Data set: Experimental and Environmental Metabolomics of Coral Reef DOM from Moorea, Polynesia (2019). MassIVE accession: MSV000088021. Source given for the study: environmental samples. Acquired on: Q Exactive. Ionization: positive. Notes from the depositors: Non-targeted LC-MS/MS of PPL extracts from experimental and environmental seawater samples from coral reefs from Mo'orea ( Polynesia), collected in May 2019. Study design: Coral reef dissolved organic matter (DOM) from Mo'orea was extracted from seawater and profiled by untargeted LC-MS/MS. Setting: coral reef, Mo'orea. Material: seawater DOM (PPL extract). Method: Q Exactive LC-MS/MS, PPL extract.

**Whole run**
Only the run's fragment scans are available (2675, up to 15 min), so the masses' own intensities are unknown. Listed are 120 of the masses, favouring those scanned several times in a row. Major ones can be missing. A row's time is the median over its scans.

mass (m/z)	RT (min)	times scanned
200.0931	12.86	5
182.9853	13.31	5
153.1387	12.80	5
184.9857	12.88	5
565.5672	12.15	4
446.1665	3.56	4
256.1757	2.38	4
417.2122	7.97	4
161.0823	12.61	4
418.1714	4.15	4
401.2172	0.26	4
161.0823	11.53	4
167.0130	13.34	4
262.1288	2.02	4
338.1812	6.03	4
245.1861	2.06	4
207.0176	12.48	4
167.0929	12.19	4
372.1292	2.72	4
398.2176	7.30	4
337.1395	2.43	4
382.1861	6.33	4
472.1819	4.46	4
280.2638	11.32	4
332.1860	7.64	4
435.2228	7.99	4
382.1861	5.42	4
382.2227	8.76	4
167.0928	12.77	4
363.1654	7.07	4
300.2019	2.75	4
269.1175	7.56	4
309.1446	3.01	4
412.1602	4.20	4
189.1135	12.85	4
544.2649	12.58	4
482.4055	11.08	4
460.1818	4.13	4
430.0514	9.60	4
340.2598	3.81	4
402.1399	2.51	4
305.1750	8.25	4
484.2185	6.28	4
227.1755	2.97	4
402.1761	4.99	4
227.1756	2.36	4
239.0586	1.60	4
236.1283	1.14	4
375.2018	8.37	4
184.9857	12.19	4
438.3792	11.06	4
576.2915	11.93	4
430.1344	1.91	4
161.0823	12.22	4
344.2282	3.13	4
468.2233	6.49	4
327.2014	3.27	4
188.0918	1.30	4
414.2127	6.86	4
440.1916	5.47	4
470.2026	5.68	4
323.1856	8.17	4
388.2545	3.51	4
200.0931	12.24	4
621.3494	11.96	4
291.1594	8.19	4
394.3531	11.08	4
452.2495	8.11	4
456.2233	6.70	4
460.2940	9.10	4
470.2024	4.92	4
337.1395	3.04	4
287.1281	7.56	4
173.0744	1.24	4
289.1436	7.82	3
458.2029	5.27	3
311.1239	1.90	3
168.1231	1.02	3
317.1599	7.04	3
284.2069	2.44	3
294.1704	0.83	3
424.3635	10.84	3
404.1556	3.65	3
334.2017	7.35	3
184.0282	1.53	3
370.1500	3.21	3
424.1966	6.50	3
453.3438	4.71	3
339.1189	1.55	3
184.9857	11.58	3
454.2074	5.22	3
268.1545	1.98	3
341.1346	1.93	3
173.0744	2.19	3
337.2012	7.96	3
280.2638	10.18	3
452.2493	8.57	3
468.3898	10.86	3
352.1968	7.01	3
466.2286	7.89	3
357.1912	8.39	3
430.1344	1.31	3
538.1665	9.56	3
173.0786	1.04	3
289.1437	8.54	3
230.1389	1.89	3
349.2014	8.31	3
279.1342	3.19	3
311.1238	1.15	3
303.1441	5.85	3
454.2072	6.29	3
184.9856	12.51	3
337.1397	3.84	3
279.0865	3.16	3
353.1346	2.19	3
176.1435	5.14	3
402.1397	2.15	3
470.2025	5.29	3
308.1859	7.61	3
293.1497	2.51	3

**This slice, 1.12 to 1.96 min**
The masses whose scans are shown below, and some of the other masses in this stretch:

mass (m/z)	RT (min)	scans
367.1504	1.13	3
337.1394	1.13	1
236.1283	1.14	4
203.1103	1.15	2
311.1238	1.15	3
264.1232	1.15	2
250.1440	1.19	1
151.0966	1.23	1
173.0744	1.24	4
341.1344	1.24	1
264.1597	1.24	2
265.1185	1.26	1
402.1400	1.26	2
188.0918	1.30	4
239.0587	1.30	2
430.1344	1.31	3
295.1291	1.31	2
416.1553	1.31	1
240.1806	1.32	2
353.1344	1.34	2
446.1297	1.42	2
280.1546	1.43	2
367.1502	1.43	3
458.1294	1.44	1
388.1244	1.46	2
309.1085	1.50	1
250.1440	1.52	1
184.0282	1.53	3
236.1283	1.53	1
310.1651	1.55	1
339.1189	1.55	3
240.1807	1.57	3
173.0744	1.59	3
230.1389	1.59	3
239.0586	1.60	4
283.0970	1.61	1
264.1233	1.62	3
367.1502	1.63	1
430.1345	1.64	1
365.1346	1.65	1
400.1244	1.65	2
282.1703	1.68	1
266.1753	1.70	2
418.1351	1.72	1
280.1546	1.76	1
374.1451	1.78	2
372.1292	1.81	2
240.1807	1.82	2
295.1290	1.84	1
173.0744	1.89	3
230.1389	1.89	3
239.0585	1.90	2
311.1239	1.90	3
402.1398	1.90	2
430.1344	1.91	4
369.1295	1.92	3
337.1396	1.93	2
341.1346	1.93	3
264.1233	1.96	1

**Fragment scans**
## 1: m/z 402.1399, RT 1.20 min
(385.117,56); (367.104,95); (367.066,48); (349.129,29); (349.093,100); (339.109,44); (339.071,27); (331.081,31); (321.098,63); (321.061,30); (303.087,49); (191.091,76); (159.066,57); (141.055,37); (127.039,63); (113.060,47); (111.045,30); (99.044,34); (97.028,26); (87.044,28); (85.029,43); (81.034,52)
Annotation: Ion C17H24NO10+, likely [M+NH4]+ of C17H20O10; structure open.
Peaks: 81.034 = C5H5O+; 85.029 = C4H5O2+; 87.044 = C4H7O2+; 97.028 = C5H5O2+; 99.044 = C5H7O2+; 111.045 = C6H7O2+; 113.060 = C6H9O2+; 127.039 = C6H7O3+; 141.055 = C7H9O3+; 159.066 = C7H11O4+; 191.091 = C8H15O5+; 303.087 = C16H15O6+; 321.061 = C15H13O8+; 321.098 = C16H17O7+; 331.081 = C17H15O7+; 339.071 = C15H15O9+; 349.093 = C17H17O8+ (2 H2O + NH3 lost)

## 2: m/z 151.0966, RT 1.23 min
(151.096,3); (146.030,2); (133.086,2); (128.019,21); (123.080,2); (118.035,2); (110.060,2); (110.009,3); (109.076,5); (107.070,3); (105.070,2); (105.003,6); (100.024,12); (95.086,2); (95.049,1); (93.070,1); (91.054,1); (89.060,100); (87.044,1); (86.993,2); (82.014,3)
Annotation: [M+H]+ of C6H14O4, probably Triethylene glycol, OCCOCCOCCO.
Peaks: 89.060 = C4H9O2+ (*CCOCCO); 151.096 = C6H15O4+ (precursor)
Structure candidates for C6H14O4 [M+H]+, most likely first: Triethylene glycol, OCCOCCOCCO 0.80; something else 0.20

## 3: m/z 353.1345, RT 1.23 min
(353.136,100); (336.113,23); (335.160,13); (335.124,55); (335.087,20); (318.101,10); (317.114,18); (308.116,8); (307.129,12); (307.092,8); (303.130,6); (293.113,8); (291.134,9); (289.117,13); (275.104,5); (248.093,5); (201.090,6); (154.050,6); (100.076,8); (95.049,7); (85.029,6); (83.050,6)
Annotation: Tentative composition C16H21N2O7+.
Peaks: 83.050 = C5H7O+; 85.029 = C4H5O2+; 95.049 = C6H7O+; 100.076 = C5H10NO+; 154.050 = C7H8NO3+ (C9H13NO4 lost); 248.093 = C13H14NO4+ (C3H7NO3 lost); 291.134 = C15H19N2O4+ (CH2O3 lost); 293.113 = C14H17N2O5+ (C2H4O2 lost); 307.092 = C14H15N2O6+ (C2H6O lost); 307.129 = C15H19N2O5+ (CH2O2 lost); 317.114 = C16H17N2O5+ (2 H2O lost); 335.124 = C16H19N2O6+ (H2O lost); 353.136 = C16H21N2O7+ (precursor)

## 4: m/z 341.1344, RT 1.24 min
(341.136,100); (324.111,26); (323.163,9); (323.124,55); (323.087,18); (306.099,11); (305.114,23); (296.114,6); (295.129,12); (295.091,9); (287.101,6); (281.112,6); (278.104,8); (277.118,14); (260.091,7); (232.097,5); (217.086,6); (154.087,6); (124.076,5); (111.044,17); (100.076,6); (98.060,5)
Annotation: The ion is C15H21N2O7+.
Peaks: 98.060 = C5H8NO+; 100.076 = C5H10NO+; 111.044 = C6H7O2+; 124.076 = C7H10NO+; 154.087 = C8H12NO2+ (C7H9NO5 lost); 217.086 = C13H13O3+ (C2H8N2O4 lost); 232.097 = C13H14NO3+ (C2H7NO4 lost); 277.118 = C14H17N2O4+ (CH2O2 + H2O lost); 278.104 = C14H16NO5+ (CH5NO2 lost); 287.101 = C12H17NO7+•; 295.129 = C14H19N2O5+ (CH2O2 lost); 296.114 = C14H18NO6+ (CH3NO lost); 305.114 = C15H17N2O5+ (2 H2O lost); 323.124 = C15H19N2O6+ (H2O lost); 341.136 = C15H21N2O7+ (precursor)

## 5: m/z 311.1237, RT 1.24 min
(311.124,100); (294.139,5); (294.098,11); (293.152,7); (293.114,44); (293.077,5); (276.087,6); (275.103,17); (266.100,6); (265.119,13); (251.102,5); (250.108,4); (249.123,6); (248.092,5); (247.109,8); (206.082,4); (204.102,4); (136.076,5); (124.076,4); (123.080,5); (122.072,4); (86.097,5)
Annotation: Ion C14H19N2O6+, likely [M+H]+ of C14H18N2O6; structure open.
Peaks: 86.097 = C5H12N+; 123.080 = C8H11O+ (C6H8N2O5 lost); 124.076 = C7H10NO+ (C7H9NO5 lost); 136.076 = C8H10NO+ (C6H9NO5 lost); 204.102 = C12H14NO2+ (C2H5NO4 lost); 206.082 = C11H12NO3+ (C3H7NO3 lost); 248.092 = C13H14NO4+ (CH5NO2 lost); 249.123 = C13H17N2O3+ (CH2O3 lost); 250.108 = C13H16NO4+ (CH3NO2 lost); 265.119 = C13H17N2O4+ (CH2O2 lost); 275.103 = C14H15N2O4+ (2 H2O lost); 276.087 = C14H14NO5+ (H2O + NH3 lost); 293.114 = C14H17N2O5+ (H2O lost); 294.098 = C14H16NO6+ (NH3 lost); 311.124 = C14H19N2O6+ (precursor)

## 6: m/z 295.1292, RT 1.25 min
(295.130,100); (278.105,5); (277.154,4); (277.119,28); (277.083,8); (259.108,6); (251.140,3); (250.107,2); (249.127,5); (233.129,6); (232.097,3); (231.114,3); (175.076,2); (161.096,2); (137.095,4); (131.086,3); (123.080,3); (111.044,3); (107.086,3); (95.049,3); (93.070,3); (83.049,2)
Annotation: The ion is C14H19N2O5+.
Peaks: 83.049 = C5H7O+; 93.070 = C7H9+; 95.049 = C6H7O+; 107.086 = C8H11+ (C6H8N2O5 lost); 111.044 = C6H7O2+ (C8H12N2O3 lost); 123.080 = C8H11O+ (C6H8N2O4 lost); 131.086 = C10H11+ (C4H8N2O5 lost); 161.096 = C11H13O+ (C3H6N2O4 lost); 175.076 = C11H11O2+ (C3H8N2O3 lost); 231.114 = C13H15N2O2+ (CH2O2 + H2O lost); 232.097 = C13H14NO3+ (CH5NO2 lost); 233.129 = C13H17N2O2+ (CH2O3 lost); 250.107 = C13H16NO4+ (CH3NO lost); 251.140 = C13H19N2O3+ (CO2 lost); 259.108 = C14H15N2O3+ (2 H2O lost); 277.119 = C14H17N2O4+ (H2O lost); 295.130 = C14H19N2O5+ (precursor)

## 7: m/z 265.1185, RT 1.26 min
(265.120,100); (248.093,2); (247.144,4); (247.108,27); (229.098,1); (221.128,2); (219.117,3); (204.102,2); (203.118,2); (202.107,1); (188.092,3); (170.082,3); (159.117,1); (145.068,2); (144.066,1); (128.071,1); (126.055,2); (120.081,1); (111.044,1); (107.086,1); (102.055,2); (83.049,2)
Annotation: The ion is C13H17N2O4+.
Peaks: 83.049 = C5H7O+ (C8H10N2O3 lost); 102.055 = C4H8NO2+ (C9H9NO2 lost); 107.086 = C8H11+ (C5H6N2O4 lost); 111.044 = C6H7O2+ (C7H10N2O2 lost); 120.081 = C8H10N+ (C5H7NO4 lost); 126.055 = C6H8NO2+ (C7H9NO2 lost); 128.071 = C6H10NO2+ (C7H7NO2 lost); 144.066 = C6H10NO3+ (C7H7NO lost); 159.117 = C12H15+ (CH2N2O4 lost); 170.082 = C8H12NO3+ (C5H5NO lost); 188.092 = C8H14NO4+ (C5H3N lost); 203.118 = C12H15N2O+ (CH2O3 lost); 204.102 = C12H14NO2+ (CH3NO2 lost); 221.128 = C12H17N2O2+ (CO2 lost); 229.098 = C13H13N2O2+ (2 H2O lost); 247.108 = C13H15N2O3+ (H2O lost); 248.093 = C13H14NO4+ (NH3 lost); 265.120 = C13H17N2O4+ (precursor)

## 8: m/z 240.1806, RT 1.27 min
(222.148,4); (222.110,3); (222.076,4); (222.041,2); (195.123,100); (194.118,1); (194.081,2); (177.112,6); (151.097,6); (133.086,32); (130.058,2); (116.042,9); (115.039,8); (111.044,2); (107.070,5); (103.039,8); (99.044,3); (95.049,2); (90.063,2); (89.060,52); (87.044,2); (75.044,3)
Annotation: Ion C10H26NO5+, likely [M+NH4]+ of C10H22O5; structure open.
Peaks: 89.060 = C4H9O2+; 103.039 = C4H7O3+; 107.070 = C4H11O3+ (C6H15NO2 lost); 115.039 = C5H7O3+; 151.097 = C6H15O4+ (C4H11NO lost); 177.112 = C8H17O4+; 195.123 = C8H19O5+ (C2H7N lost)
Structure candidates for C10H22O5 [M+NH4]+, most likely first: 3,6,9,12-Tetraoxatetradecan-1-ol, CCOCCOCCOCCOCCO 0.43; something else 0.57

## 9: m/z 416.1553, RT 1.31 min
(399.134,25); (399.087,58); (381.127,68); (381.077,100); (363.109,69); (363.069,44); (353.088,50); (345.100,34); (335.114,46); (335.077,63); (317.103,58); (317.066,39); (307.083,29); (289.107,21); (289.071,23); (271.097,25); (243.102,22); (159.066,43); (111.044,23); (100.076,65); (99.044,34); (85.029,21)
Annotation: The ion is C18H26NO10+.
Peaks: 85.029 = C4H5O2+; 99.044 = C5H7O2+; 111.044 = C6H7O2+; 159.066 = C7H11O4+; 243.102 = C15H15O3+; 271.097 = C16H15O4+; 289.071 = C15H13O6+; 289.107 = C16H17O5+; 317.066 = C16H13O7+; 317.103 = C17H17O6+; 335.077 = C16H15O8+; 335.114 = C17H19O7+

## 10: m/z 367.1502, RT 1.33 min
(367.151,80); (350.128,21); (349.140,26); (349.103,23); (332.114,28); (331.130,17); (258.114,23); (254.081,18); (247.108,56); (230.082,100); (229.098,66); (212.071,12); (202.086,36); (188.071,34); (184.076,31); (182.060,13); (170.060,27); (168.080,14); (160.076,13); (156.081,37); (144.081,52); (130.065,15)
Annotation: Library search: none. Ranked ion formulas (unconfirmed): C17H23N2O7+ 0.90. Top candidate: [M+H]+ of C17H22N2O7. Assuming C17H23N2O7+: assigned product ions: 349.140 C17H21N2O6+, 332.114 C17H18NO6+, 331.130 C17H19N2O5+, 258.114 C15H16NO3+, 254.081 C15H12NO3+, 247.108 C13H15N2O3+, 230.082 C13H12NO3+, 229.098 C13H13N2O2+, 202.086 C12H12NO2+, 188.071 C11H10NO2+, 184.076 C12H10NO+, 182.060 C12H8NO+, 170.060 C11H8NO+, 168.080 C12H10N+, 160.076 C10H10NO+, 156.081 C11H10N+, 144.081 C10H10N+, 130.065 C9H8N+. Neutral losses: H2O to 349.140, H2O + NH3 to 332.114, 2 H2O to 331.130.

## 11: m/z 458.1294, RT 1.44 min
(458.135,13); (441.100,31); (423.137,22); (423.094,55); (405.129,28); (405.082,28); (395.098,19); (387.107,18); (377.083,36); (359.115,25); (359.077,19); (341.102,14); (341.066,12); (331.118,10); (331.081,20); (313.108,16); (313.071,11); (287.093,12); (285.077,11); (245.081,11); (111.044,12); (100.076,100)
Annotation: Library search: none. No formula scored well. Fragments with one fitting formula: 111.044 C6H7O2+, 100.076 C5H10NO+.

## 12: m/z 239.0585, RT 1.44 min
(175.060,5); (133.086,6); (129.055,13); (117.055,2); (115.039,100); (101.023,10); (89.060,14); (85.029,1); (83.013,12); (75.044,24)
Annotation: Tentative composition C8H15O6S+.
Peaks: 75.044 = C3H7O2+ (C5H8O4S lost); 83.013 = C4H3O2+; 89.060 = C4H9O2+ (C4H6O4S lost); 101.023 = C4H5O3+ (C4H10O3S lost); 115.039 = C5H7O3+ (C3H8O3S lost); 129.055 = C6H9O3+ (C2H6O3S lost); 133.086 = C6H13O3+ (C2H2O3S lost); 175.060 = C7H11O5+ (CH4OS lost)

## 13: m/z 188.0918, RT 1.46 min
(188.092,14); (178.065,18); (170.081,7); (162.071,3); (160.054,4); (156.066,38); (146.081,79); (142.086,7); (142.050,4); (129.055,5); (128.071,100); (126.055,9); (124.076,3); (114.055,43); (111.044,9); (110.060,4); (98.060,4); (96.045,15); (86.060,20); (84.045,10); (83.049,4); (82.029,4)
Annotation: The ion is C8H14NO4+.
Peaks: 82.029 = C4H4NO+ (C4H10O3 lost); 83.049 = C5H7O+ (C3H7NO3 lost); 84.045 = C4H6NO+ (C4H8O3 lost); 86.060 = C4H8NO+ (C4H6O3 lost); 96.045 = C5H6NO+ (C3H8O3 lost); 110.060 = C6H8NO+ (C2H6O3 lost); 111.044 = C6H7O2+ (C2H7NO2 lost); 114.055 = C5H8NO2+ (C3H6O2 lost); 126.055 = C6H8NO2+ (C2H6O2 lost); 128.071 = C6H10NO2+ (C2H4O2 lost); 129.055 = C6H9O3+ (C2H5NO lost); 142.086 = C7H12NO2+ (CH2O2 lost); 146.081 = C6H12NO3+ (C2H2O lost); 156.066 = C7H10NO3+ (CH4O lost); 170.081 = C8H12NO3+ (H2O lost); 188.092 = C8H14NO4+ (precursor)

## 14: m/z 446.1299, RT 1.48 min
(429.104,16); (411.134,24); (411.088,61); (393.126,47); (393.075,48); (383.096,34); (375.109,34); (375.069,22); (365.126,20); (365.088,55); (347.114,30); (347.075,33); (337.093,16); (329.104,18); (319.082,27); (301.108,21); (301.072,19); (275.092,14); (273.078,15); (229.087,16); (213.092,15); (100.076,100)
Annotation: Tentative composition C18H24NO12+.

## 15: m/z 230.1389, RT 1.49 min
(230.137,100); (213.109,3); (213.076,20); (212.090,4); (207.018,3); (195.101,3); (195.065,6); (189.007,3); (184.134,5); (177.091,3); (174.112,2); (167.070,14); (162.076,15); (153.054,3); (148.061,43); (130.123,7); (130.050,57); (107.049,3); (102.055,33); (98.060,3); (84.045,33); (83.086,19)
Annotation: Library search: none. No formula scored well. Neutral losses: C5H8 to 162.076. Fragments with one fitting formula: 162.076 C6H12NO4+, 148.061 C5H10NO4+, 130.123 C7H16NO+, 130.050 C5H8NO3+, 102.055 C4H8NO2+, 84.045 C4H6NO+, 83.086 C6H11+. Commonly read as 84.045 (glutamate or glutamine fragment), though other structures fit.

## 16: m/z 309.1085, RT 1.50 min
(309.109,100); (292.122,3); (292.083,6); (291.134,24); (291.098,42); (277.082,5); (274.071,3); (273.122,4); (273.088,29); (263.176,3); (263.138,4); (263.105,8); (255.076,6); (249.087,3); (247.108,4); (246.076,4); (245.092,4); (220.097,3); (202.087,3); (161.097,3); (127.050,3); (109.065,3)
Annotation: Ion C14H17N2O6+, likely [M+H]+ of C14H16N2O6; structure open.
Peaks: 109.065 = C7H9O+; 127.050 = C5H7N2O2+ (C9H10O4 lost); 161.097 = C11H13O+ (C3H4N2O5 lost); 202.087 = C12H12NO2+ (C2H5NO4 lost); 220.097 = C12H14NO3+ (C2H3NO3 lost); 245.092 = C13H13N2O3+ (CH2O2 + H2O lost); 246.076 = C13H12NO4+ (CH5NO2 lost); 247.108 = C13H15N2O3+ (CH2O3 lost); 249.087 = C12H13N2O4+ (C2H4O2 lost); 255.076 = C14H11N2O3+ (3 H2O lost); 273.088 = C14H13N2O4+ (2 H2O lost); 274.071 = C14H12NO5+ (H2O + NH3 lost); 277.082 = C13H13N2O5+ (CH4O lost); 291.098 = C14H15N2O5+ (H2O lost); 292.083 = C14H14NO6+ (NH3 lost); 309.109 = C14H17N2O6+ (precursor)

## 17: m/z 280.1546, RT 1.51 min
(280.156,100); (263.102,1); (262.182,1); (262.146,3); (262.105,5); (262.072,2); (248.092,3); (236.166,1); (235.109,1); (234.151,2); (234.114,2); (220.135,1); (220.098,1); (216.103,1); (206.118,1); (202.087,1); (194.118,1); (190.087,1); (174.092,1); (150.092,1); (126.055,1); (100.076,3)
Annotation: Tentative composition C15H22NO4+.

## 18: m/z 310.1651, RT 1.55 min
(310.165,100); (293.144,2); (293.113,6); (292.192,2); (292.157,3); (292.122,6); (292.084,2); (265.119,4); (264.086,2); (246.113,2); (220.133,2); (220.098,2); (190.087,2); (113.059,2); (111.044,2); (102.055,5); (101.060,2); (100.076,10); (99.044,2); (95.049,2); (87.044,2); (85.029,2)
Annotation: Tentative composition C16H24NO5+.
Peaks: 85.029 = C4H5O2+; 87.044 = C4H7O2+; 95.049 = C6H7O+; 99.044 = C5H7O2+; 100.076 = C5H10NO+; 101.060 = C5H9O2+; 102.055 = C4H8NO2+; 111.044 = C6H7O2+ (C10H17NO3 lost); 113.059 = C6H9O2+ (C10H15NO3 lost); 190.087 = C11H12NO2+ (C5H12O3 lost); 220.098 = C12H14NO3+ (C4H10O2 lost); 220.133 = C13H18NO2+ (C3H6O3 lost); 246.113 = C14H16NO3+; 310.165 = C16H24NO5+ (precursor)

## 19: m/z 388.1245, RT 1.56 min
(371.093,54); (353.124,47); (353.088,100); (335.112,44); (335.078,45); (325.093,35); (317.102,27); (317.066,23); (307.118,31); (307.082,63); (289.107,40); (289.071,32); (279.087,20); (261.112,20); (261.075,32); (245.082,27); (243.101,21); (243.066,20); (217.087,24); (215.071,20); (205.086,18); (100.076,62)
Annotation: The ion is C16H22NO10+.
Peaks: 205.086 = C12H13O3+ (C4H9NO7 lost); 215.071 = C13H11O3+; 217.087 = C13H13O3+ (C3H9NO7 lost); 243.066 = C14H11O4+; 243.101 = C15H15O3+; 245.082 = C14H13O4+; 261.112 = C15H17O4+ (CH5NO6 lost); 279.087 = C14H15O6+ (C2H7NO4 lost); 289.071 = C15H13O6+; 307.082 = C15H15O7+; 317.066 = C16H13O7+; 325.093 = C15H17O8+ (CH5NO2 lost); 353.088 = C16H17O9+ (H2O + NH3 lost)

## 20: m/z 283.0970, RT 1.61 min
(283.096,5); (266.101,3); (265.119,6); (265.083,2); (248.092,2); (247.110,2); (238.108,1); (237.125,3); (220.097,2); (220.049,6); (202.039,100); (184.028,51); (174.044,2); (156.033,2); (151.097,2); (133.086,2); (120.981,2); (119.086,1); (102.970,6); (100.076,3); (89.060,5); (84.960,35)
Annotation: Probably not a sample metabolite as such: calcium adduct ion, CaC11H19N2O4+.

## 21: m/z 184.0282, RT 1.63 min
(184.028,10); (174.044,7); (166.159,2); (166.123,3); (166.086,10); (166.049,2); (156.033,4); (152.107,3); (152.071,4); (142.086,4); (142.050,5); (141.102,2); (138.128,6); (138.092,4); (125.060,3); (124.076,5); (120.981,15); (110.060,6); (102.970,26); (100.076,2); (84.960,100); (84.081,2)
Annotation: Likely inorganic or metal-containing ion. A better scan would help confirm this.

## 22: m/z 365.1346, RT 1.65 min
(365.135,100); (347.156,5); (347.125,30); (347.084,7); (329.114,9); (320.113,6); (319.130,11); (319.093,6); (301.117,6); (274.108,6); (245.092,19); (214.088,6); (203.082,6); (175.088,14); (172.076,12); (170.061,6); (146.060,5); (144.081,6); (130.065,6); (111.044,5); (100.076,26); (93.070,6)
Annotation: The ion is C17H21N2O7+.
Peaks: 93.070 = C7H9+; 100.076 = C5H10NO+; 111.044 = C6H7O2+; 130.065 = C9H8N+; 144.081 = C10H10N+; 146.060 = C9H8NO+; 170.061 = C11H8NO+ (C6H13NO6 lost); 172.076 = C11H10NO+ (C6H11NO6 lost); 175.088 = C10H11N2O+ (C7H10O6 lost); 203.082 = C11H11N2O2+ (C6H10O5 lost); 245.092 = C13H13N2O3+ (C4H8O4 lost); 274.108 = C15H16NO4+ (C2H5NO3 lost); 319.093 = C15H15N2O6+ (C2H6O lost); 319.130 = C16H19N2O5+ (CH2O2 lost); 320.113 = C16H18NO6+ (CH3NO lost); 329.114 = C17H17N2O5+ (2 H2O lost); 347.125 = C17H19N2O6+ (H2O lost); 365.135 = C17H21N2O7+ (precursor)

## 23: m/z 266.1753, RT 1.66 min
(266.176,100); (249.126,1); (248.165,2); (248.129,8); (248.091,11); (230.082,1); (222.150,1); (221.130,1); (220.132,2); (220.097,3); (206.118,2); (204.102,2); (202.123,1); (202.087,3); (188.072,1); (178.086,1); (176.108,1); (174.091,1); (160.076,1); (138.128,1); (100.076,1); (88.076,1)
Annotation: The ion is C15H24NO3+.

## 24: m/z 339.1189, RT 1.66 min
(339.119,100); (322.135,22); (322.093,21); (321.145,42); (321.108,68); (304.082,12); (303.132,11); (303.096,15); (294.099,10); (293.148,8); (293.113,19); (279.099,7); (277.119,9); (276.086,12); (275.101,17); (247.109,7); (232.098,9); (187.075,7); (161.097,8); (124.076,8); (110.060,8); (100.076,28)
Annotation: Ion C15H19N2O7+, likely [M+H]+ of C15H18N2O7; structure open.
Peaks: 100.076 = C5H10NO+; 110.060 = C6H8NO+; 124.076 = C7H10NO+; 161.097 = C11H13O+ (C4H6N2O6 lost); 187.075 = C12H11O2+ (C3H8N2O5 lost); 232.098 = C13H14NO3+ (C2H5NO4 lost); 276.086 = C14H14NO5+ (CH5NO2 lost); 277.119 = C14H17N2O4+ (CH2O3 lost); 293.113 = C14H17N2O5+ (CH2O2 lost); 304.082 = C15H14NO6+ (H2O + NH3 lost); 321.108 = C15H17N2O6+ (H2O lost); 322.093 = C15H16NO7+ (NH3 lost); 339.119 = C15H19N2O7+ (precursor)

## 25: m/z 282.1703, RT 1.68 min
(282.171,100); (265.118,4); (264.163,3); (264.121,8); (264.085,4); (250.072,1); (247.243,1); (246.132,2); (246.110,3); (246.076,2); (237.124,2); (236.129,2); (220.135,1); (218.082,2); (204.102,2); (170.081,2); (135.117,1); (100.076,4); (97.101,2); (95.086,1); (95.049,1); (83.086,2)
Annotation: Tentative composition C15H24NO4+.

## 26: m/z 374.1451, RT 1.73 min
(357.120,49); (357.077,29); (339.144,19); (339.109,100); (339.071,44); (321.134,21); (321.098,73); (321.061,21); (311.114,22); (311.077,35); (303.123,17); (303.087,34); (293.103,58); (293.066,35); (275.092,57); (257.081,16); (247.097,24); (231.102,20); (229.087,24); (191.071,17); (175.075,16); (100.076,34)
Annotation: The ion is C16H24NO9+.
Peaks: 175.075 = C11H11O2+ (C5H13NO7 lost); 191.071 = C11H11O3+ (C5H13NO6 lost); 229.087 = C14H13O3+; 231.102 = C14H15O3+; 247.097 = C14H15O4+; 257.081 = C15H13O4+; 275.092 = C15H15O5+; 293.066 = C14H13O7+; 293.103 = C15H17O6+; 303.087 = C16H15O6+; 311.077 = C14H15O8+; 311.114 = C15H19O7+ (CH5NO2 lost); 321.098 = C16H17O7+ (2 H2O + NH3 lost); 339.109 = C16H19O8+ (H2O + NH3 lost)

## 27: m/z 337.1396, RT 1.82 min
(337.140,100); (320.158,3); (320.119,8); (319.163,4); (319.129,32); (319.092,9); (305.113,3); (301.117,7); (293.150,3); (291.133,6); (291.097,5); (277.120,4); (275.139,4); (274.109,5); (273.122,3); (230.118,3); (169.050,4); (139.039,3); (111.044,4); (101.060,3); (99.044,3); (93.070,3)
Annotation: Ion C16H21N2O6+, likely [M+H]+ of C16H20N2O6; structure open.
Peaks: 93.070 = C7H9+; 99.044 = C5H7O2+; 101.060 = C5H9O2+; 111.044 = C6H7O2+; 139.039 = C7H7O3+ (C9H14N2O3 lost); 169.050 = C8H9O4+ (C8H12N2O2 lost); 230.118 = C14H16NO2+ (C2H5NO4 lost); 274.109 = C15H16NO4+ (CH5NO2 lost); 275.139 = C15H19N2O3+ (CH2O3 lost); 291.097 = C14H15N2O5+ (C2H6O lost); 291.133 = C15H19N2O4+ (CH2O2 lost); 293.150 = C15H21N2O4+ (CO2 lost); 305.113 = C15H17N2O5+ (CH4O lost); 319.129 = C16H19N2O5+ (H2O lost); 337.140 = C16H21N2O6+ (precursor)

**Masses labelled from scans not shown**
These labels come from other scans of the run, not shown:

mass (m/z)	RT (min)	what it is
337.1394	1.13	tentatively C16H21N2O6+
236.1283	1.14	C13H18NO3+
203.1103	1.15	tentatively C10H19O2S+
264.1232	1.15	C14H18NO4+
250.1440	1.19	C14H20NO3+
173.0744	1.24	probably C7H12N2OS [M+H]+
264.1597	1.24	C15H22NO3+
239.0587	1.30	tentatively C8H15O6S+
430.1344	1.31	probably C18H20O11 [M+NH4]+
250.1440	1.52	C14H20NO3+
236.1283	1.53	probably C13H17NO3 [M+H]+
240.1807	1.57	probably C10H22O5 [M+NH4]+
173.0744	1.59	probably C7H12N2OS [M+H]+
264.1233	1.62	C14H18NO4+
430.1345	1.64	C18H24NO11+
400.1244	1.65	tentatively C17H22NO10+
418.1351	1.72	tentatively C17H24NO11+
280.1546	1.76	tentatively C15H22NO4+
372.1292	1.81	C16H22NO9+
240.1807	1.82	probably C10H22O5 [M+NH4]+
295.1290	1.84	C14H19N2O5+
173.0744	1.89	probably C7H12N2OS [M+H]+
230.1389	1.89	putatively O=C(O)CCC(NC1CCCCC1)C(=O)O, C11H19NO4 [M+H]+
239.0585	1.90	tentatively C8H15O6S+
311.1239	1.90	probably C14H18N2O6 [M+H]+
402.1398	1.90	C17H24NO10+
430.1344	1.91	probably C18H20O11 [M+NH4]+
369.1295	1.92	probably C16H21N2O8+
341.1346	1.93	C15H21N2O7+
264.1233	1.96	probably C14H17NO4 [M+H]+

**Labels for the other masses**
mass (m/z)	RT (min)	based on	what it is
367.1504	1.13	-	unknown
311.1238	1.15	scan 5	probably C14H18N2O6 [M+H]+
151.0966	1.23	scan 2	likely Triethylene glycol, C6H14O4 [M+H]+, usually a lab contaminant
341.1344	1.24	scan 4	C15H21N2O7+
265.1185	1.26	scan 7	C13H17N2O4+
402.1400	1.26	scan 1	probably C17H20O10 [M+NH4]+
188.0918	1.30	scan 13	C8H14NO4+
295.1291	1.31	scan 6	C14H19N2O5+
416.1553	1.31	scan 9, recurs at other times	C18H26NO10+ (perhaps background, or a peak's tail)
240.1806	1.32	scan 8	probably C10H22O5 [M+NH4]+
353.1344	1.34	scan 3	tentatively C16H21N2O7+
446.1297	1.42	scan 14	tentatively C18H24NO12+
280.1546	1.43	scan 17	tentatively C15H22NO4+
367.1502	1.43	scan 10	unknown
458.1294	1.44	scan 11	unknown
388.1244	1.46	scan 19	C16H22NO10+
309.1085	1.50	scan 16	probably C14H16N2O6 [M+H]+
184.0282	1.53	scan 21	probably an inorganic or metal-containing ion
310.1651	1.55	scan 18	tentatively C16H24NO5+
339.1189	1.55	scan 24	probably C15H18N2O7 [M+H]+
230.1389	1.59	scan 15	unknown
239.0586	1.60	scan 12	tentatively C8H15O6S+
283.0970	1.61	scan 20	probably a calcium adduct ion
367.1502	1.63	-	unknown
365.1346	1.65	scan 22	C17H21N2O7+
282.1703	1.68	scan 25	tentatively C15H24NO4+
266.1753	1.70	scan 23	probably C15H24NO3+
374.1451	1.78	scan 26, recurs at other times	C16H24NO9+ (perhaps background, or a peak's tail)
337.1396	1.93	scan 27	probably C16H20N2O6 [M+H]+